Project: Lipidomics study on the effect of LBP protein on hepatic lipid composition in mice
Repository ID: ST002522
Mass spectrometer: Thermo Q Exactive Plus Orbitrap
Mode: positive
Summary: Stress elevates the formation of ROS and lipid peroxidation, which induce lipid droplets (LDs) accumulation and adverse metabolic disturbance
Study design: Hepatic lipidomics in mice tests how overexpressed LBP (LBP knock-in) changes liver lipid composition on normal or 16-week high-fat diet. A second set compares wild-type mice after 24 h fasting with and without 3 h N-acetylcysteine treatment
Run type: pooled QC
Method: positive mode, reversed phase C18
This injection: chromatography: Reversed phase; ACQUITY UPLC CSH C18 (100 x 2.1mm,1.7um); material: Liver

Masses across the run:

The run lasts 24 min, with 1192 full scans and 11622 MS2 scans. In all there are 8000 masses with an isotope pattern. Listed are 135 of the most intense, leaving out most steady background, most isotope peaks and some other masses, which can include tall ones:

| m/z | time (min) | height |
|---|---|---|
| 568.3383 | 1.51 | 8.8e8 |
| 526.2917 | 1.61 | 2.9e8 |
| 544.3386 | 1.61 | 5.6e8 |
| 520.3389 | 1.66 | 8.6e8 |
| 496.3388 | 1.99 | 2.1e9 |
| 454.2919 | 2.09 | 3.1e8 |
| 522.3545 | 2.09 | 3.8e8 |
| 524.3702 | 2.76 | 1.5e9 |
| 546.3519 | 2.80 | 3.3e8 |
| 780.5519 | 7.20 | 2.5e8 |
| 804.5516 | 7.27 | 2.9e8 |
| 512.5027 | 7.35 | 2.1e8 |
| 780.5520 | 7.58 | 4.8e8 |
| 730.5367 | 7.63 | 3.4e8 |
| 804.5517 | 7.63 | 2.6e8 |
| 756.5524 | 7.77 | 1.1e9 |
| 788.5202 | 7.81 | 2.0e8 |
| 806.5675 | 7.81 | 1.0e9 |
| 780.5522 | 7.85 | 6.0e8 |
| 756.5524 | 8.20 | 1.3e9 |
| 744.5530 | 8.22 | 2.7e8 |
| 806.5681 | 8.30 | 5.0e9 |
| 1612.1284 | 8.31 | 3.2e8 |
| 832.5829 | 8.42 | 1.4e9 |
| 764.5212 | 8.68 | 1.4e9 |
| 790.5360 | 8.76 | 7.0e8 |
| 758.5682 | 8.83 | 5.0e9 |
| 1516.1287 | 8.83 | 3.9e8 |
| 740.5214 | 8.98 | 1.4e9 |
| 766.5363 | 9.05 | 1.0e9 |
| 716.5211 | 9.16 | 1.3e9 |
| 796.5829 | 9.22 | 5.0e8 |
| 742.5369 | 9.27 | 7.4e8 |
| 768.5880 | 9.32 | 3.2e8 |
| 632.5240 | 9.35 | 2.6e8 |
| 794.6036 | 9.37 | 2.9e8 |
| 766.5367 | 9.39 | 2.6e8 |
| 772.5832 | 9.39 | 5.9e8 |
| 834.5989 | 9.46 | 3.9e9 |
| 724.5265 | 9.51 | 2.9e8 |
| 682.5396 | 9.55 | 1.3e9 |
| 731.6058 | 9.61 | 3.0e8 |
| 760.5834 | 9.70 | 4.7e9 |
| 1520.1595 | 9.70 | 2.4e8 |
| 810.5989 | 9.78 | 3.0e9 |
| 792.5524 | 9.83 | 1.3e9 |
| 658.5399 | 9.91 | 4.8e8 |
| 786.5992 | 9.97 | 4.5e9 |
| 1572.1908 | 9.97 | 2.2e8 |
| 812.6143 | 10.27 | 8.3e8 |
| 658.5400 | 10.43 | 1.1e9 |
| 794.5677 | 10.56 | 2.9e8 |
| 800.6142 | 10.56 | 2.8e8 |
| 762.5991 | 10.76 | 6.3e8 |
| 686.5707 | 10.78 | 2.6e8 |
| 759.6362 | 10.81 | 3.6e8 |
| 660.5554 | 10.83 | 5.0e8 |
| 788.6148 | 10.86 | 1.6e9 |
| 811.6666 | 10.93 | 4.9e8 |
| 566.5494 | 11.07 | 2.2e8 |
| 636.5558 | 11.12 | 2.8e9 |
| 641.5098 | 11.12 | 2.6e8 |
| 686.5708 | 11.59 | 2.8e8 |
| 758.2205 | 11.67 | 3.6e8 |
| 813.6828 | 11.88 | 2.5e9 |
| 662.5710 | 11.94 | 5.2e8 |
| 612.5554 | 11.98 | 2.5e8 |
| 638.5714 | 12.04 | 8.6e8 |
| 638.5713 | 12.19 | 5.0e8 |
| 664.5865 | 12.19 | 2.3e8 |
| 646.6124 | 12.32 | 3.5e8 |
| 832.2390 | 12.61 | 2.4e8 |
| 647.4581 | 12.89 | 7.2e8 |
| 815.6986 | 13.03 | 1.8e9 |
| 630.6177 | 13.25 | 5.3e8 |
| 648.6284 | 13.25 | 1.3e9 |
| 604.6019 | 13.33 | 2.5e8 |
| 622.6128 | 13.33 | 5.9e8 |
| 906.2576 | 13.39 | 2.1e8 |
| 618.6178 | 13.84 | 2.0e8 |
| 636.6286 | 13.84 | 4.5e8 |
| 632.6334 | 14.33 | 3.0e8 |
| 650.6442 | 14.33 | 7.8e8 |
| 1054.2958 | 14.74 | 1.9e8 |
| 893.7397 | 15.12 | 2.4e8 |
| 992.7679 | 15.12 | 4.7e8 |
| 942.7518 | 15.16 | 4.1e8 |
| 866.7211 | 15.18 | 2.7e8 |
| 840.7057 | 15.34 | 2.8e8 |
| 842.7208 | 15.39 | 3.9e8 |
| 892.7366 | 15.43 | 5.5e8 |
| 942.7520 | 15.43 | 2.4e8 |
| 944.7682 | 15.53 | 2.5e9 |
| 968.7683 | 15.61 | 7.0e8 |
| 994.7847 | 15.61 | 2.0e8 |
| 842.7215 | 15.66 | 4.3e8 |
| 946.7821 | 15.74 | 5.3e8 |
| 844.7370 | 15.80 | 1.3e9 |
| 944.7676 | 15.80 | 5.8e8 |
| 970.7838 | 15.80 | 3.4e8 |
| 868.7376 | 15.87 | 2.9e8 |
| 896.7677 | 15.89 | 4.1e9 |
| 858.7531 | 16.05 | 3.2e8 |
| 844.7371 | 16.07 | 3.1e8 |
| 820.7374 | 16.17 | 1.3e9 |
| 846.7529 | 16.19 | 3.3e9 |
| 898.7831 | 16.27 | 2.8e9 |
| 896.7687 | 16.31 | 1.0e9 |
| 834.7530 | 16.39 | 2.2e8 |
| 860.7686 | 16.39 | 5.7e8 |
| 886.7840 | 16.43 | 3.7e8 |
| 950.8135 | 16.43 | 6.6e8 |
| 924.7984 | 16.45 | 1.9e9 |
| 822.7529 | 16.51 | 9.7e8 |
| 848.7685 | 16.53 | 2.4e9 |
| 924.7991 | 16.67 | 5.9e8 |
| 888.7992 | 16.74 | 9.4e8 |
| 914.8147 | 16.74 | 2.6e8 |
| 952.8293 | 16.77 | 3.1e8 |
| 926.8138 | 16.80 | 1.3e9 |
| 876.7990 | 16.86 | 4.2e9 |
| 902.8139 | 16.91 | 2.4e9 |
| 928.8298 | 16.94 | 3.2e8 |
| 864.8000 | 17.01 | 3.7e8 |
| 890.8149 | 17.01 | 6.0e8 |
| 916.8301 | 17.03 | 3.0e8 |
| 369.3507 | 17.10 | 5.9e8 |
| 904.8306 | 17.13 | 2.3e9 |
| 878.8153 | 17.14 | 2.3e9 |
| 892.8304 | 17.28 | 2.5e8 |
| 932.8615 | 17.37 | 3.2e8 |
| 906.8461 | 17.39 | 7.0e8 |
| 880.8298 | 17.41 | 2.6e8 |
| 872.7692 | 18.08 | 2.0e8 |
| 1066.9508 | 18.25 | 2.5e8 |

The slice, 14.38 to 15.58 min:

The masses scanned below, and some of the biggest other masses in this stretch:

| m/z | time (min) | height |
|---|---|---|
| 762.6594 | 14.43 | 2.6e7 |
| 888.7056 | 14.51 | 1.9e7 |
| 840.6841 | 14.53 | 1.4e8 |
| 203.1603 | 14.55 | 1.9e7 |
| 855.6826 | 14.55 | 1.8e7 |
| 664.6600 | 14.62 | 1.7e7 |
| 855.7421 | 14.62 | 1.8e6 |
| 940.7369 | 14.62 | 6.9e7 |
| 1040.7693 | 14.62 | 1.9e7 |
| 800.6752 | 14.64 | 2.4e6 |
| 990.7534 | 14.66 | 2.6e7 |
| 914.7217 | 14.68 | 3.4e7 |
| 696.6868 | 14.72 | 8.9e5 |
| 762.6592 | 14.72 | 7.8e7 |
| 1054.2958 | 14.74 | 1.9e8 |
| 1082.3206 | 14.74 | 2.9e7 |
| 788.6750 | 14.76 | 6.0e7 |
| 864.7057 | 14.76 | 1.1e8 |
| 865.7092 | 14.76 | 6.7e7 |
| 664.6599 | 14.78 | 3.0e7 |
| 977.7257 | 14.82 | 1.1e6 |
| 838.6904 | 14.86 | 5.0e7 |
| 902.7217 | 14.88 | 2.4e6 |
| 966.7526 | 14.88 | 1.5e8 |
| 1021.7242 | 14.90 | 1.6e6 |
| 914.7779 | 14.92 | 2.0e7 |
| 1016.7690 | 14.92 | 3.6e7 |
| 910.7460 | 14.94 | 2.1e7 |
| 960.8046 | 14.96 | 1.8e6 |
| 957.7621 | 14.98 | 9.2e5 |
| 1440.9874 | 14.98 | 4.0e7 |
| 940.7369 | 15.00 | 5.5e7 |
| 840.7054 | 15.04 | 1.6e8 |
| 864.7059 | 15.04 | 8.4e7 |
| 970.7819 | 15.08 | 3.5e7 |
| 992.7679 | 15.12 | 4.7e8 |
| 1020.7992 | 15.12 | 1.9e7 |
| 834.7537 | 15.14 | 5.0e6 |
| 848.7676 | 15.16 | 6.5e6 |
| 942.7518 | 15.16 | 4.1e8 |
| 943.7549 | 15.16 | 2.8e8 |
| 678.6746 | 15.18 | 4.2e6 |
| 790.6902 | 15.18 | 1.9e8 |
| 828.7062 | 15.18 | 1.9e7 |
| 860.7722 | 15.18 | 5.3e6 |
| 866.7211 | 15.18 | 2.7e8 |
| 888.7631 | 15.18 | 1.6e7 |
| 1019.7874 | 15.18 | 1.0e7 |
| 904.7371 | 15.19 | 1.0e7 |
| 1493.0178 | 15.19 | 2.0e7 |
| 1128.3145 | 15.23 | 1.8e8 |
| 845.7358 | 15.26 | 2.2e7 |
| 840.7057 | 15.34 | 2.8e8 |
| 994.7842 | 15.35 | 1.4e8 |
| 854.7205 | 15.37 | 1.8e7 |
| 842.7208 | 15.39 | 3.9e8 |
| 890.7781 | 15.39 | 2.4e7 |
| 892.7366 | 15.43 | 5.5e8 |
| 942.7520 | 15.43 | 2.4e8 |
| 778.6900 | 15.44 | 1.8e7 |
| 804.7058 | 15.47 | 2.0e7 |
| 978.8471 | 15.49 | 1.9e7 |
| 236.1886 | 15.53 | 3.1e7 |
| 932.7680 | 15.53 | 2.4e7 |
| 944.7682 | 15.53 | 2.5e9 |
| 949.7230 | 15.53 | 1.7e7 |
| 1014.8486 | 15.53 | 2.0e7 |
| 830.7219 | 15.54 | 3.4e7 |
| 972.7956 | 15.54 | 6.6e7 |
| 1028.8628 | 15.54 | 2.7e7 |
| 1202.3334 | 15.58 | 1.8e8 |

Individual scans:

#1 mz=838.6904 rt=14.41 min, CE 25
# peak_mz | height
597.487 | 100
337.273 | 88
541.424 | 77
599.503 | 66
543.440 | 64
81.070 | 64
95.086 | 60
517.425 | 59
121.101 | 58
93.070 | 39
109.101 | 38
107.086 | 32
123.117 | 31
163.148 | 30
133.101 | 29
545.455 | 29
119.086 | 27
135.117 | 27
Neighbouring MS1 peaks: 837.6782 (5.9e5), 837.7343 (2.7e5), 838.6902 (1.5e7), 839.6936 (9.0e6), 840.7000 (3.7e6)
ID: Level 3: TG 50:7 | C53H88O6 | [M+NH4]+. Only the total of carbons and double bonds is known.
Peak formulas, by exact mass: 599.503 C39H67O4+; 597.487 C39H65O4+; 545.455 C35H61O4+; 543.440 C35H59O4+; 541.424 C35H57O4+; 517.425 C33H57O4+; 337.273 C21H37O3+; 163.148 C12H19+; 135.117 C10H15+; 133.101 C10H13+; 123.117 C9H15+; 121.101 C9H13+; 119.086 C9H11+; 109.101 C8H13+; 107.086 C8H11+; 95.086 C7H11+; 93.070 C7H9+; 81.070 C6H9+

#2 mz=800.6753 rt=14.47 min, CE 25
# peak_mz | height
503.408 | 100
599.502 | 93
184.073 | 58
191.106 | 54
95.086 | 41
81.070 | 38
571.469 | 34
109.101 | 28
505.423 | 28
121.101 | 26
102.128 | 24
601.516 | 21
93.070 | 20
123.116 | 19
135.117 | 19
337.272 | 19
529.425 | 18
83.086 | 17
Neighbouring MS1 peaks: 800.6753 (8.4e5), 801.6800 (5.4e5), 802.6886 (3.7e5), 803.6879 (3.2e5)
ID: The ion is best explained as C50H90NO6+.
Peak formulas, by exact mass: 599.502 C39H67O4+; 529.425 C34H57O4+; 503.408 C32H55O4+; 191.106 C12H15O2+; 135.117 C10H15+; 123.116 C9H15+; 121.101 C9H13+; 109.101 C8H13+; 102.128 C6H16N+; 95.086 C7H11+; 93.070 C7H9+; 83.086 C6H11+; 81.070 C6H9+

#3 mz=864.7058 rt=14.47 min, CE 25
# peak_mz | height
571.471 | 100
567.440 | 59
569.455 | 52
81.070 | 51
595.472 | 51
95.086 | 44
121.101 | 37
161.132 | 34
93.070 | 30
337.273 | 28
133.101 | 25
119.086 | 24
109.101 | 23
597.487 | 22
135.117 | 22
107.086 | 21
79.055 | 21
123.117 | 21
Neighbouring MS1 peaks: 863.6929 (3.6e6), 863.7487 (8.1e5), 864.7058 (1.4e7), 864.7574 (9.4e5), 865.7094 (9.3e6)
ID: triacylglycerol; TG 52:8; C55H90O6; [M+NH4]+.
Peak formulas, by exact mass: 597.487 C39H65O4+; 595.472 C39H63O4+; 571.471 C37H63O4+; 569.455 C37H61O4+; 567.440 C37H59O4+; 337.273 C21H37O3+; 161.132 C12H17+; 135.117 C10H15+; 133.101 C10H13+; 123.117 C9H15+; 121.101 C9H13+; 119.086 C9H11+; 109.101 C8H13+; 107.086 C8H11+; 95.086 C7H11+; 93.070 C7H9+; 81.070 C6H9+; 79.055 C6H7+

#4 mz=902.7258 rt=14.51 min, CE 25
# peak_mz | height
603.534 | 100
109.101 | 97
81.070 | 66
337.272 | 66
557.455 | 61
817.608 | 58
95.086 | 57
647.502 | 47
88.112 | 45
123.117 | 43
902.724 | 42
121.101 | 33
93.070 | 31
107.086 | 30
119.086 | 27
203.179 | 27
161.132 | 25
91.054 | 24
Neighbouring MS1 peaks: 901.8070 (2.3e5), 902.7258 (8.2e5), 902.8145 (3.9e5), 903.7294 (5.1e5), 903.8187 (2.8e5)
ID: Formula only (level 4): ion C58H96NO6+; adduct uncertain.
Peak formulas, by exact mass: 902.724 precursor; 603.534 C39H71O4+; 203.179 C15H23+; 123.117 C9H15+; 121.101 C9H13+; 119.086 C9H11+; 109.101 C8H13+; 107.086 C8H11+; 95.086 C7H11+; 93.070 C7H9+; 91.054 C7H7+; 88.112 C5H14N+; 81.070 C6H9+

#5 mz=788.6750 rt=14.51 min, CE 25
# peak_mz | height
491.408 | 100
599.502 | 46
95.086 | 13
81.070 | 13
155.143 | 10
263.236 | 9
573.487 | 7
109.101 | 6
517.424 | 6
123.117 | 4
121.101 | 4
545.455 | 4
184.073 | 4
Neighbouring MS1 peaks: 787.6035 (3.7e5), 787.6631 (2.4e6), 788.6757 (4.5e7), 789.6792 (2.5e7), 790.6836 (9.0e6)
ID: [M+NH4]+ of TG 46:4, C49H86O6 (rule-based lipid annotation).
Peak formulas, by exact mass: 599.502 C39H67O4+; 573.487 C37H65O4+; 545.455 C35H61O4+; 517.424 C33H57O4+; 491.408 C31H55O4+; 155.143 C10H19O+; 123.117 C9H15+; 121.101 C9H13+; 109.101 C8H13+; 95.086 C7H11+; 81.070 C6H9+

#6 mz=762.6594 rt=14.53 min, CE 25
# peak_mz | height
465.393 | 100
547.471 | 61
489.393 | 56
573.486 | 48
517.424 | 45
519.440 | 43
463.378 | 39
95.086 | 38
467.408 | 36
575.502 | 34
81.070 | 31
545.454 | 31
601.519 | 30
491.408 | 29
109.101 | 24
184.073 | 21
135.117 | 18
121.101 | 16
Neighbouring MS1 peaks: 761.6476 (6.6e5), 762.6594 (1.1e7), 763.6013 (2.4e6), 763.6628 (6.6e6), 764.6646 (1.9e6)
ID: triacylglycerol; TG 44:3; C47H84O6; [M+NH4]+.
Peak formulas, by exact mass: 601.519 C39H69O4+; 575.502 C37H67O4+; 547.471 C35H63O4+; 519.440 C33H59O4+; 517.424 C33H57O4+; 489.393 C31H53O4+; 467.408 C29H55O4+; 465.393 C29H53O4+; 463.378 C29H51O4+; 135.117 C10H15+; 121.101 C9H13+; 109.101 C8H13+; 95.086 C7H11+; 81.070 C6H9+

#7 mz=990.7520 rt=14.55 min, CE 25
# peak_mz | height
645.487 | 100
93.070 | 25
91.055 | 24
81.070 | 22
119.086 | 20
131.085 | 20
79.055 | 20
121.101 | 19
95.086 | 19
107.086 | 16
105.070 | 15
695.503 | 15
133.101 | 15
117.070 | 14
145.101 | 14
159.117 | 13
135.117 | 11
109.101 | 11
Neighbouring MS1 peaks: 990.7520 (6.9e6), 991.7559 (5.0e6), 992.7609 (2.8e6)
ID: Ion formula C63H101NNaO6+; adduct and structure open. This ion alone may not settle the call. (p = 0.90).
Peak formulas, by exact mass: 159.117 C12H15+; 145.101 C11H13+; 135.117 C10H15+; 133.101 C10H13+; 131.085 C10H11+; 121.101 C9H13+; 119.086 C9H11+; 117.070 C9H9+; 109.101 C8H13+; 107.086 C8H11+; 105.070 C8H9+; 95.086 C7H11+; 93.070 C7H9+; 91.055 C7H7+; 81.070 C6H9+; 79.055 C6H7+

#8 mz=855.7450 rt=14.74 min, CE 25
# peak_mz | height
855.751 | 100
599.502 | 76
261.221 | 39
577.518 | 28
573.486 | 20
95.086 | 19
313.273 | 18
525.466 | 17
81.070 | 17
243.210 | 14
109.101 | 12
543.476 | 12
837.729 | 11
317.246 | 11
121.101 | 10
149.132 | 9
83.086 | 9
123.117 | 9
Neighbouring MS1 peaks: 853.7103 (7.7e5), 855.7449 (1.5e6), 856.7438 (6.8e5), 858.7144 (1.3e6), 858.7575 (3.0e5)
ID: Low-mass fragments fit 149.132 C11H17+, 123.117 C9H15+, 121.101 C9H13+, 109.101 C8H13+, 95.086 C7H11+, 83.086 C6H11+, 81.070 C6H9+. Formula: undetermined. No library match.

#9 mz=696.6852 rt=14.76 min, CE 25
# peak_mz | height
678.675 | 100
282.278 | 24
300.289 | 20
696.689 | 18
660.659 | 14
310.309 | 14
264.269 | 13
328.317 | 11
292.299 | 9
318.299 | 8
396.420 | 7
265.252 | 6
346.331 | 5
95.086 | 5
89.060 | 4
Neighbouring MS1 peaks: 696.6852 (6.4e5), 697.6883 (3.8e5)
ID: Tentatively the lipid Cer 44:0;O3 (C44H89NO4, [M+H]+). (p = 0.64).
Peak formulas, by exact mass: 696.689 precursor; 678.675 C44H88NO3+ (H2O lost); 396.420 C26H54NO+; 300.289 C18H38NO2+; 282.278 C18H36NO+; 264.269 C18H34N+; 95.086 C7H11+

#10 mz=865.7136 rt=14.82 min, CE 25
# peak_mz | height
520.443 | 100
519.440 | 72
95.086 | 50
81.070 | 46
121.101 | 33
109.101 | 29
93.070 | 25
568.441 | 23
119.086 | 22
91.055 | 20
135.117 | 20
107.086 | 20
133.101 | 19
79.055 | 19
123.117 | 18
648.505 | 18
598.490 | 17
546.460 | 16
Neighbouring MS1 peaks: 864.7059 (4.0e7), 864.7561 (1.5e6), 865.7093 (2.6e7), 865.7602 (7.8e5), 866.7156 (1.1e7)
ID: Ion formula C55H94NO6+; adduct and structure open. What was isolated is the M+1 isotope of that ion. (p = 0.90)

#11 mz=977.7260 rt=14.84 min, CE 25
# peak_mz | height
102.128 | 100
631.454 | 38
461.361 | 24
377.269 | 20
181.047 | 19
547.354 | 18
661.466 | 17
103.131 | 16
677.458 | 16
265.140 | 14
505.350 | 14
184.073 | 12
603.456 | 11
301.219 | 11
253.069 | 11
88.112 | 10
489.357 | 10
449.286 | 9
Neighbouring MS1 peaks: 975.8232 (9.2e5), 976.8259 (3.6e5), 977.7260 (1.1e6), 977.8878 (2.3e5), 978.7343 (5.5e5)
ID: Low-mass fragments fit 102.128 C6H16N+, 88.112 C5H14N+. Formula: undetermined. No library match.

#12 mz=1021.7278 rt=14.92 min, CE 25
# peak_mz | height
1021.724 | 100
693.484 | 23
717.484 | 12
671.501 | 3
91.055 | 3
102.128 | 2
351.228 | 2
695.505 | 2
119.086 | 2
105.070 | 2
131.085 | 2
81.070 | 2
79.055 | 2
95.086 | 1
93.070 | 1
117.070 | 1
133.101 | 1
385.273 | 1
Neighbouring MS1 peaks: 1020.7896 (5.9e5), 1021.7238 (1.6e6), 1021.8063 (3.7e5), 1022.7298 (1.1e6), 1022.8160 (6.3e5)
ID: Tentative composition C67H98NaO6+.
Peak formulas, by exact mass: 1021.724 precursor; 717.484 C47H66NaO4+; 693.484 C45H66NaO4+; 671.501 C43H68NaO4+; 133.101 C10H13+; 131.085 C10H11+; 119.086 C9H11+; 117.070 C9H9+; 105.070 C8H9+; 95.086 C7H11+; 93.070 C7H9+; 91.055 C7H7+; 81.070 C6H9+; 79.055 C6H7+

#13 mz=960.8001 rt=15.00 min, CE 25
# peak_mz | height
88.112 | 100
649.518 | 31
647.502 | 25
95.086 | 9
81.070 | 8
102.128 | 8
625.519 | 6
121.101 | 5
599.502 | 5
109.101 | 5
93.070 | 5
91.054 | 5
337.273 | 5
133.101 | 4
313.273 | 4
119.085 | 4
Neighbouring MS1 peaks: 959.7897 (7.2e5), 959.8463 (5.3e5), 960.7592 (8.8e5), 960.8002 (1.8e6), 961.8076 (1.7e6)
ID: Tentative composition C62H106NO6+. (p = 0.79).
Peak formulas, by exact mass: 649.518 C43H69O4+; 647.502 C43H67O4+; 625.519 C41H69O4+; 599.502 C39H67O4+; 313.273 C19H37O3+; 133.101 C10H13+; 121.101 C9H13+; 119.085 C9H11+; 109.101 C8H13+; 95.086 C7H11+; 93.070 C7H9+; 91.054 C7H7+; 81.070 C6H9+

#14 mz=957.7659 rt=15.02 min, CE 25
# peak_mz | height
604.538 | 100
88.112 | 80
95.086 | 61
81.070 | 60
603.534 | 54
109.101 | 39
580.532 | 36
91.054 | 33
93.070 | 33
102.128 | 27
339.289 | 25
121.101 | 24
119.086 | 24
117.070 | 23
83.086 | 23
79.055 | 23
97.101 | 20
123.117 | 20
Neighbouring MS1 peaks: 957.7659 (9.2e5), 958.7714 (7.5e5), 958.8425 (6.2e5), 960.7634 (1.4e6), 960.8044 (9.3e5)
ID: Tentative composition C61H101N2O6+. This ion alone may not settle the call. (p = 0.83).
Peak formulas, by exact mass: 580.532 C36H70NO4+; 339.289 C21H39O3+; 123.117 C9H15+; 121.101 C9H13+; 119.086 C9H11+; 117.070 C9H9+; 109.101 C8H13+; 102.128 C6H16N+; 97.101 C7H13+; 95.086 C7H11+; 93.070 C7H9+; 91.054 C7H7+; 88.112 C5H14N+; 83.086 C6H11+; 81.070 C6H9+; 79.055 C6H7+

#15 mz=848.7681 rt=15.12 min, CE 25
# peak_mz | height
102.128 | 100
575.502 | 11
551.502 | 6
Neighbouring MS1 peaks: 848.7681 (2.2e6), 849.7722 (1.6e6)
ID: Ion formula C53H102NO6+; adduct and structure open. (p = 0.99).
Peak formulas, by exact mass: 575.502 C37H67O4+; 551.502 C35H67O4+

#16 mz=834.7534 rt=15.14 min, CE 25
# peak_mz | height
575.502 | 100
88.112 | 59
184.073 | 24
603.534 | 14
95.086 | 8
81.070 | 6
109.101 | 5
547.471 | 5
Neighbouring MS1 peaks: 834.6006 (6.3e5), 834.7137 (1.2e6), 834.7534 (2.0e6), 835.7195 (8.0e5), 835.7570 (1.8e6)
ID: Ion formula C52H100NO6+; adduct and structure open.

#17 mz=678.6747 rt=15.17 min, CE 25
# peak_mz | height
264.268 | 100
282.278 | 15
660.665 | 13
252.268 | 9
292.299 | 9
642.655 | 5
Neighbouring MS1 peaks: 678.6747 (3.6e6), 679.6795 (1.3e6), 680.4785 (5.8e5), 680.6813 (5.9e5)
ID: Lipid: Cer 18:1;O2/26:0 (C44H87NO3, [M+H]+). Double-bond positions are not determined.
Peak formulas, by exact mass: 660.665 C44H86NO2+ (H2O lost); 642.655 C44H84NO+ (2 H2O lost); 292.299 C20H38N+; 282.278 C18H36NO+; 264.268 C18H34N+; 252.268 C17H34N+

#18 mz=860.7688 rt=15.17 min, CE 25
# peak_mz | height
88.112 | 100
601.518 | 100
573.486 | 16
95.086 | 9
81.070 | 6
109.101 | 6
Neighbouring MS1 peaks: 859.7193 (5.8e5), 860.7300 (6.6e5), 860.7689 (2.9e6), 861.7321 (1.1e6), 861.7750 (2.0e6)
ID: Tentative composition C54H102NO6+. This scan alone may not settle the call. (p = 0.89).
Peak formulas, by exact mass: 601.518 C39H69O4+; 573.486 C37H65O4+; 109.101 C8H13+; 95.086 C7H11+; 81.070 C6H9+

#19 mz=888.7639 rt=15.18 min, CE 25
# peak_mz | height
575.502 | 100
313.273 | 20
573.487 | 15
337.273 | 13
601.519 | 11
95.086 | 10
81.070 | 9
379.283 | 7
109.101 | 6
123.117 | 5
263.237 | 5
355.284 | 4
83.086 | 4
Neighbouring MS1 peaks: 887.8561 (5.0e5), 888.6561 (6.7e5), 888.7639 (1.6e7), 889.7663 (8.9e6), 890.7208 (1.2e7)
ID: C55H102NO7+; most likely C55H98O7 as [M+NH4]+. No structure assigned. (p = 0.93). Likely class: Glycerolipids.
Peak formulas, by exact mass: 601.519 C39H69O4+; 575.502 C37H67O4+; 573.487 C37H65O4+; 379.283 C23H39O4+; 355.284 C21H39O4+; 313.273 C19H37O3+; 263.237 C18H31O+; 123.117 C9H15+; 109.101 C8H13+; 95.086 C7H11+; 83.086 C6H11+; 81.070 C6H9+

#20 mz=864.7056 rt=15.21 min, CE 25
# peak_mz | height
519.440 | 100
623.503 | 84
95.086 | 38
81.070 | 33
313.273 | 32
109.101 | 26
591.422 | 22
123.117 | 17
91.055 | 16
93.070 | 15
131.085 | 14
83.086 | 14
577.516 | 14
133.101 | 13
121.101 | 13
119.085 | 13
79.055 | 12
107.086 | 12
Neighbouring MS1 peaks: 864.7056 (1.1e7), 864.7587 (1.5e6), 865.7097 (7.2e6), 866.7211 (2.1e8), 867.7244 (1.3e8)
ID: C55H94NO6+; most likely C55H90O6 as [M+NH4]+. No structure assigned. (p = 0.98).
Peak formulas, by exact mass: 623.503 C41H67O4+; 519.440 C33H59O4+; 133.101 C10H13+; 131.085 C10H11+; 123.117 C9H15+; 121.101 C9H13+; 119.085 C9H11+; 109.101 C8H13+; 107.086 C8H11+; 95.086 C7H11+; 93.070 C7H9+; 91.055 C7H7+; 83.086 C6H11+; 81.070 C6H9+; 79.055 C6H7+

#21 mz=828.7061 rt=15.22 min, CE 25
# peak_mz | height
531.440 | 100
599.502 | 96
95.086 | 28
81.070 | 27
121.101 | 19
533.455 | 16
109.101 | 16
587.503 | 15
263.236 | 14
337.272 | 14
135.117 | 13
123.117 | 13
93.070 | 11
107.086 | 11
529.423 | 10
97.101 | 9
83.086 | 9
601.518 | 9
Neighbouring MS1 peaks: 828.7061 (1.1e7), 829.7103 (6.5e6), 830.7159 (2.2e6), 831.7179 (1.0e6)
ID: [M+NH4]+ of TG 49:5, C52H90O6 (rule-based lipid annotation).
Peak formulas, by exact mass: 601.518 C39H69O4+; 599.502 C39H67O4+; 587.503 C38H67O4+; 533.455 C34H61O4+; 531.440 C34H59O4+; 263.236 C18H31O+; 135.117 C10H15+; 123.117 C9H15+; 121.101 C9H13+; 109.101 C8H13+; 107.086 C8H11+; 97.101 C7H13+; 95.086 C7H11+; 93.070 C7H9+; 83.086 C6H11+; 81.070 C6H9+

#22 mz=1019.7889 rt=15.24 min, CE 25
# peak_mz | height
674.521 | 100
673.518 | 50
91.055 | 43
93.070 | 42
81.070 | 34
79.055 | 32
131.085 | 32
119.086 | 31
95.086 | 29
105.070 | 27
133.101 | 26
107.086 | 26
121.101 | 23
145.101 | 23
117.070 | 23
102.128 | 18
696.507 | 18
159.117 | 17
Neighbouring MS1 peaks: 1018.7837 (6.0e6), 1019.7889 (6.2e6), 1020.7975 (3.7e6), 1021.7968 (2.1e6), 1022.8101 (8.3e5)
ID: Ion formula C67H104NO6+; adduct and structure open. What was isolated is the M+1 isotope of that ion. (p = 0.96)

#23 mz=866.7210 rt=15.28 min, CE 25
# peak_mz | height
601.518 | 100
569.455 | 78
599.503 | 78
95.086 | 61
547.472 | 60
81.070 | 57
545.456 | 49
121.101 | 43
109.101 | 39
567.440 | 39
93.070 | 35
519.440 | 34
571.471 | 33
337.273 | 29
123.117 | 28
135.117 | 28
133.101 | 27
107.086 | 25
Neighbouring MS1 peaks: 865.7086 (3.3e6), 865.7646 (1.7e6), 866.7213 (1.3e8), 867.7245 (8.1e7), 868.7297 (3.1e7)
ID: triacylglycerol; TG 52:7; C55H92O6; [M+NH4]+. Only the total of carbons and double bonds is known.
Peak formulas, by exact mass: 601.518 C39H69O4+; 599.503 C39H67O4+; 571.471 C37H63O4+; 569.455 C37H61O4+; 567.440 C37H59O4+; 547.472 C35H63O4+; 545.456 C35H61O4+; 519.440 C33H59O4+; 337.273 C21H37O3+; 135.117 C10H15+; 133.101 C10H13+; 123.117 C9H15+; 121.101 C9H13+; 109.101 C8H13+; 107.086 C8H11+; 95.086 C7H11+; 93.070 C7H9+; 81.070 C6H9+

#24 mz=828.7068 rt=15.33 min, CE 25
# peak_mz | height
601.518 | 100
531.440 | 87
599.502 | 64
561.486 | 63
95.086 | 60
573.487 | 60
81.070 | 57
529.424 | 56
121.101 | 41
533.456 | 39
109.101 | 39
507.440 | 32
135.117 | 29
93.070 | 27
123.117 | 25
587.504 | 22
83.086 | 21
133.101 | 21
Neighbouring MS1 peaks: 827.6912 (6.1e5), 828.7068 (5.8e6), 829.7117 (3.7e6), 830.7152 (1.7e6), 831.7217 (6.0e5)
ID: Level 3: TG 49:5 | C52H90O6 | [M+NH4]+.
Peak formulas, by exact mass: 601.518 C39H69O4+; 599.502 C39H67O4+; 587.504 C38H67O4+; 573.487 C37H65O4+; 561.486 C36H65O4+; 533.456 C34H61O4+; 531.440 C34H59O4+; 529.424 C34H57O4+; 507.440 C32H59O4+; 135.117 C10H15+; 133.101 C10H13+; 123.117 C9H15+; 121.101 C9H13+; 109.101 C8H13+; 95.086 C7H11+; 93.070 C7H9+; 83.086 C6H11+; 81.070 C6H9+

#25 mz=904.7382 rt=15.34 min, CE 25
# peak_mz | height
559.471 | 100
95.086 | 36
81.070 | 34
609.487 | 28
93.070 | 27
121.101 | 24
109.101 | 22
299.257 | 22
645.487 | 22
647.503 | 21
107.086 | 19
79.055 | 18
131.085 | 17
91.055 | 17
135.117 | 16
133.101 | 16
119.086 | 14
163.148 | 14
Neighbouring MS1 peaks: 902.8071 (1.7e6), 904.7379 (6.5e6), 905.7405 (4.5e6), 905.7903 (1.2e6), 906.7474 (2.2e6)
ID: Level 3: TG 55:9 | C58H94O6 | [M+NH4]+.
Peak formulas, by exact mass: 647.503 C43H67O4+; 645.487 C43H65O4+; 609.487 C40H65O4+; 559.471 C36H63O4+; 299.257 C18H35O3+; 163.148 C12H19+; 135.117 C10H15+; 133.101 C10H13+; 131.085 C10H11+; 121.101 C9H13+; 119.086 C9H11+; 109.101 C8H13+; 107.086 C8H11+; 95.086 C7H11+; 93.070 C7H9+; 91.055 C7H7+; 81.070 C6H9+; 79.055 C6H7+

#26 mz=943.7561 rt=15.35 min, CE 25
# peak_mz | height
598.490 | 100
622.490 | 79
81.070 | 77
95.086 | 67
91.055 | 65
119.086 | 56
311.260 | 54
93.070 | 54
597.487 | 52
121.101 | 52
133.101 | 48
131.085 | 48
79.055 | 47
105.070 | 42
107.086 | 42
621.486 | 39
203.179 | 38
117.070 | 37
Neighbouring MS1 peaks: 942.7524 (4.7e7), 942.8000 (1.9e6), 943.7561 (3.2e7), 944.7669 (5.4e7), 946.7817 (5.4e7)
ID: Ion formula C61H100NO6+; adduct and structure open. What was isolated is the M+1 isotope of that ion. (p = 0.96)

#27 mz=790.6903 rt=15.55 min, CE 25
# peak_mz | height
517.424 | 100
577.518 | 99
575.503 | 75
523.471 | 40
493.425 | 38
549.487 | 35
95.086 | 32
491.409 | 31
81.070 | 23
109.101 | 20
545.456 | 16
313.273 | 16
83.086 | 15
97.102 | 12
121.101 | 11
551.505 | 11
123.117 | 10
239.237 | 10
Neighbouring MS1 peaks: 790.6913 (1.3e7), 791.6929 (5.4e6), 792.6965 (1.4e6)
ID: Level 3: TG 46:3 | C49H88O6 | [M+NH4]+.
Peak formulas, by exact mass: 577.518 C37H69O4+; 575.503 C37H67O4+; 551.505 C35H67O4+; 549.487 C35H65O4+; 545.456 C35H61O4+; 523.471 C33H63O4+; 517.424 C33H57O4+; 493.425 C31H57O4+; 491.409 C31H55O4+; 313.273 C19H37O3+; 239.237 C16H31O+; 123.117 C9H15+; 121.101 C9H13+; 109.101 C8H13+; 97.102 C7H13+; 95.086 C7H11+; 83.086 C6H11+; 81.070 C6H9+

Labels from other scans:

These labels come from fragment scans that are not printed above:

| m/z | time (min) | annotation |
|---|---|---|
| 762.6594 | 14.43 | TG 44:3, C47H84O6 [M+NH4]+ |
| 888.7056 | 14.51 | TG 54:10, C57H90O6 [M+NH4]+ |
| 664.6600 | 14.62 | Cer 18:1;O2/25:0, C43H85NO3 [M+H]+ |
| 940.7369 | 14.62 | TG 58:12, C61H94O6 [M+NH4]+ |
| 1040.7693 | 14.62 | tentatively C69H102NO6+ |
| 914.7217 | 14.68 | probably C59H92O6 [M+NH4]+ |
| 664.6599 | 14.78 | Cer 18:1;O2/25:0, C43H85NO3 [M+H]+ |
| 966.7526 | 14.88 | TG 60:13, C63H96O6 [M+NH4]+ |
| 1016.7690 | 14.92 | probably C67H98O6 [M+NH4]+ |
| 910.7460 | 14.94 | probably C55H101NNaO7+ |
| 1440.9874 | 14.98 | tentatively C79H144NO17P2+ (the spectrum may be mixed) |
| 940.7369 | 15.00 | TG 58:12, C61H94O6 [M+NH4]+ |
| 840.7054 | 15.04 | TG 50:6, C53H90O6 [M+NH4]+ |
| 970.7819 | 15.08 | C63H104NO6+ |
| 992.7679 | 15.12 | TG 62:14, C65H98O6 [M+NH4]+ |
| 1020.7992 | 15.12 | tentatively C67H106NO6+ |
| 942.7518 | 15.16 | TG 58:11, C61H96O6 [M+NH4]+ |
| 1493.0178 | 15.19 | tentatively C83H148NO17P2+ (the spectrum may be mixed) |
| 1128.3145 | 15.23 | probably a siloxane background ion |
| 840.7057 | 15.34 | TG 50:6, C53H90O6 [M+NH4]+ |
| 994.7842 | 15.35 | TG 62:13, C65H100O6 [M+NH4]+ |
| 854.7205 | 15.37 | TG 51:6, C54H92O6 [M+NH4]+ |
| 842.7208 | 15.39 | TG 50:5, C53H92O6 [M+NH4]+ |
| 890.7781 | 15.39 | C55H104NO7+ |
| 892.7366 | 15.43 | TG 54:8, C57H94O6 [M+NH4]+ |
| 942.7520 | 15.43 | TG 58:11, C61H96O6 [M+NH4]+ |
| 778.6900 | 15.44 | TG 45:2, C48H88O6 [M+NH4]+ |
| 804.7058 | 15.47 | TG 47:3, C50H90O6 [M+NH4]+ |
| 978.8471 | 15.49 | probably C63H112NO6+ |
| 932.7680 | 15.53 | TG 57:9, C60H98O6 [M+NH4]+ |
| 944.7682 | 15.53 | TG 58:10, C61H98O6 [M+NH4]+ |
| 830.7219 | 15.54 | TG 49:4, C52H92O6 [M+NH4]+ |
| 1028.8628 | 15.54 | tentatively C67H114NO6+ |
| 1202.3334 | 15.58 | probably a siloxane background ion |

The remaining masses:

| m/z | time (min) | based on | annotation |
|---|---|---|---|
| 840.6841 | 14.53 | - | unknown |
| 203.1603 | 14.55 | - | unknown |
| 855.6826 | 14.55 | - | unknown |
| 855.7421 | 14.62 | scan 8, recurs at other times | unknown (perhaps background, or a peak's tail) |
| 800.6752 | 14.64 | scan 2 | C50H90NO6+ |
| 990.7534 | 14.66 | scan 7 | probably C63H101NNaO6+ |
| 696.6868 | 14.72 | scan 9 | tentatively Cer 44:0;O3, C44H89NO4 [M+H]+ |
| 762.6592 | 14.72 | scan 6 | TG 44:3, C47H84O6 [M+NH4]+ |
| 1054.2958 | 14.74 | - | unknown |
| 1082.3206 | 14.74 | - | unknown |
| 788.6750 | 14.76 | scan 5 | TG 46:4, C49H86O6 [M+NH4]+ |
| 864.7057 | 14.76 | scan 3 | TG 52:8, C55H90O6 [M+NH4]+ |
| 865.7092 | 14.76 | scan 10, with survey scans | probably an isotope peak of 864.7057 |
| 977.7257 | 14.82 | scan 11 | unknown |
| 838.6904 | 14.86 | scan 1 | TG 50:7, C53H88O6 [M+NH4]+ |
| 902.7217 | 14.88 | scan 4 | C58H96NO6+ |
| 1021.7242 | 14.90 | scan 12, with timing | probably [M+Na]+ of the molecule that gives 1016.7690 (C67H98O6) |
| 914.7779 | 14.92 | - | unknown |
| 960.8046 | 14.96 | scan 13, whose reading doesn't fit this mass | unknown |
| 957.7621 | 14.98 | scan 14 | tentatively C61H101N2O6+ |
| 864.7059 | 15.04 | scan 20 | probably C55H90O6 [M+NH4]+ |
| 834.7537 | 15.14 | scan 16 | probably C52H100NO6+ |
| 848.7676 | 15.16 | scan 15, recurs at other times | C53H102NO6+ (perhaps background, or a peak's tail) |
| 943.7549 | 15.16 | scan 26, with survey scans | probably an isotope peak of 942.7518 |
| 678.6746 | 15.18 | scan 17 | Cer 18:1;O2/26:0, C44H87NO3 [M+H]+ |
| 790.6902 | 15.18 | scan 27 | TG 46:3, C49H88O6 [M+NH4]+ |
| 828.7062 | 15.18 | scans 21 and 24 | TG 49:5, C52H90O6 [M+NH4]+ |
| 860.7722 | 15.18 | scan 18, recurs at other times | tentatively C54H102NO6+ (perhaps background, or a peak's tail) |
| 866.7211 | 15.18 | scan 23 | TG 52:7, C55H92O6 [M+NH4]+ |
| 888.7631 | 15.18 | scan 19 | probably C55H98O7 [M+NH4]+ |
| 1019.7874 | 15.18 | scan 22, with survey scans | probably an isotope peak of 1018.7840 |
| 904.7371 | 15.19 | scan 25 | TG 55:9, C58H94O6 [M+NH4]+ |
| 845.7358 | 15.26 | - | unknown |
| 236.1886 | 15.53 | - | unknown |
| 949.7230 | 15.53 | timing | probably [M+Na]+ of the molecule that gives 944.7682 (TG 58:10) |
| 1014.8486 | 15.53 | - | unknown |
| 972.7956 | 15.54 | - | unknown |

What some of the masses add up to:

- At 14.92 min, 2 masses probably come from one molecule, C67H98O6: 1016.7690 [M+NH4]+ and 1021.7242 [M+Na]+.
- At 15.53 min, 2 masses probably come from one molecule, TG 58:10 (C61H98O6): 944.7682 [M+NH4]+ and 949.7230 [M+Na]+.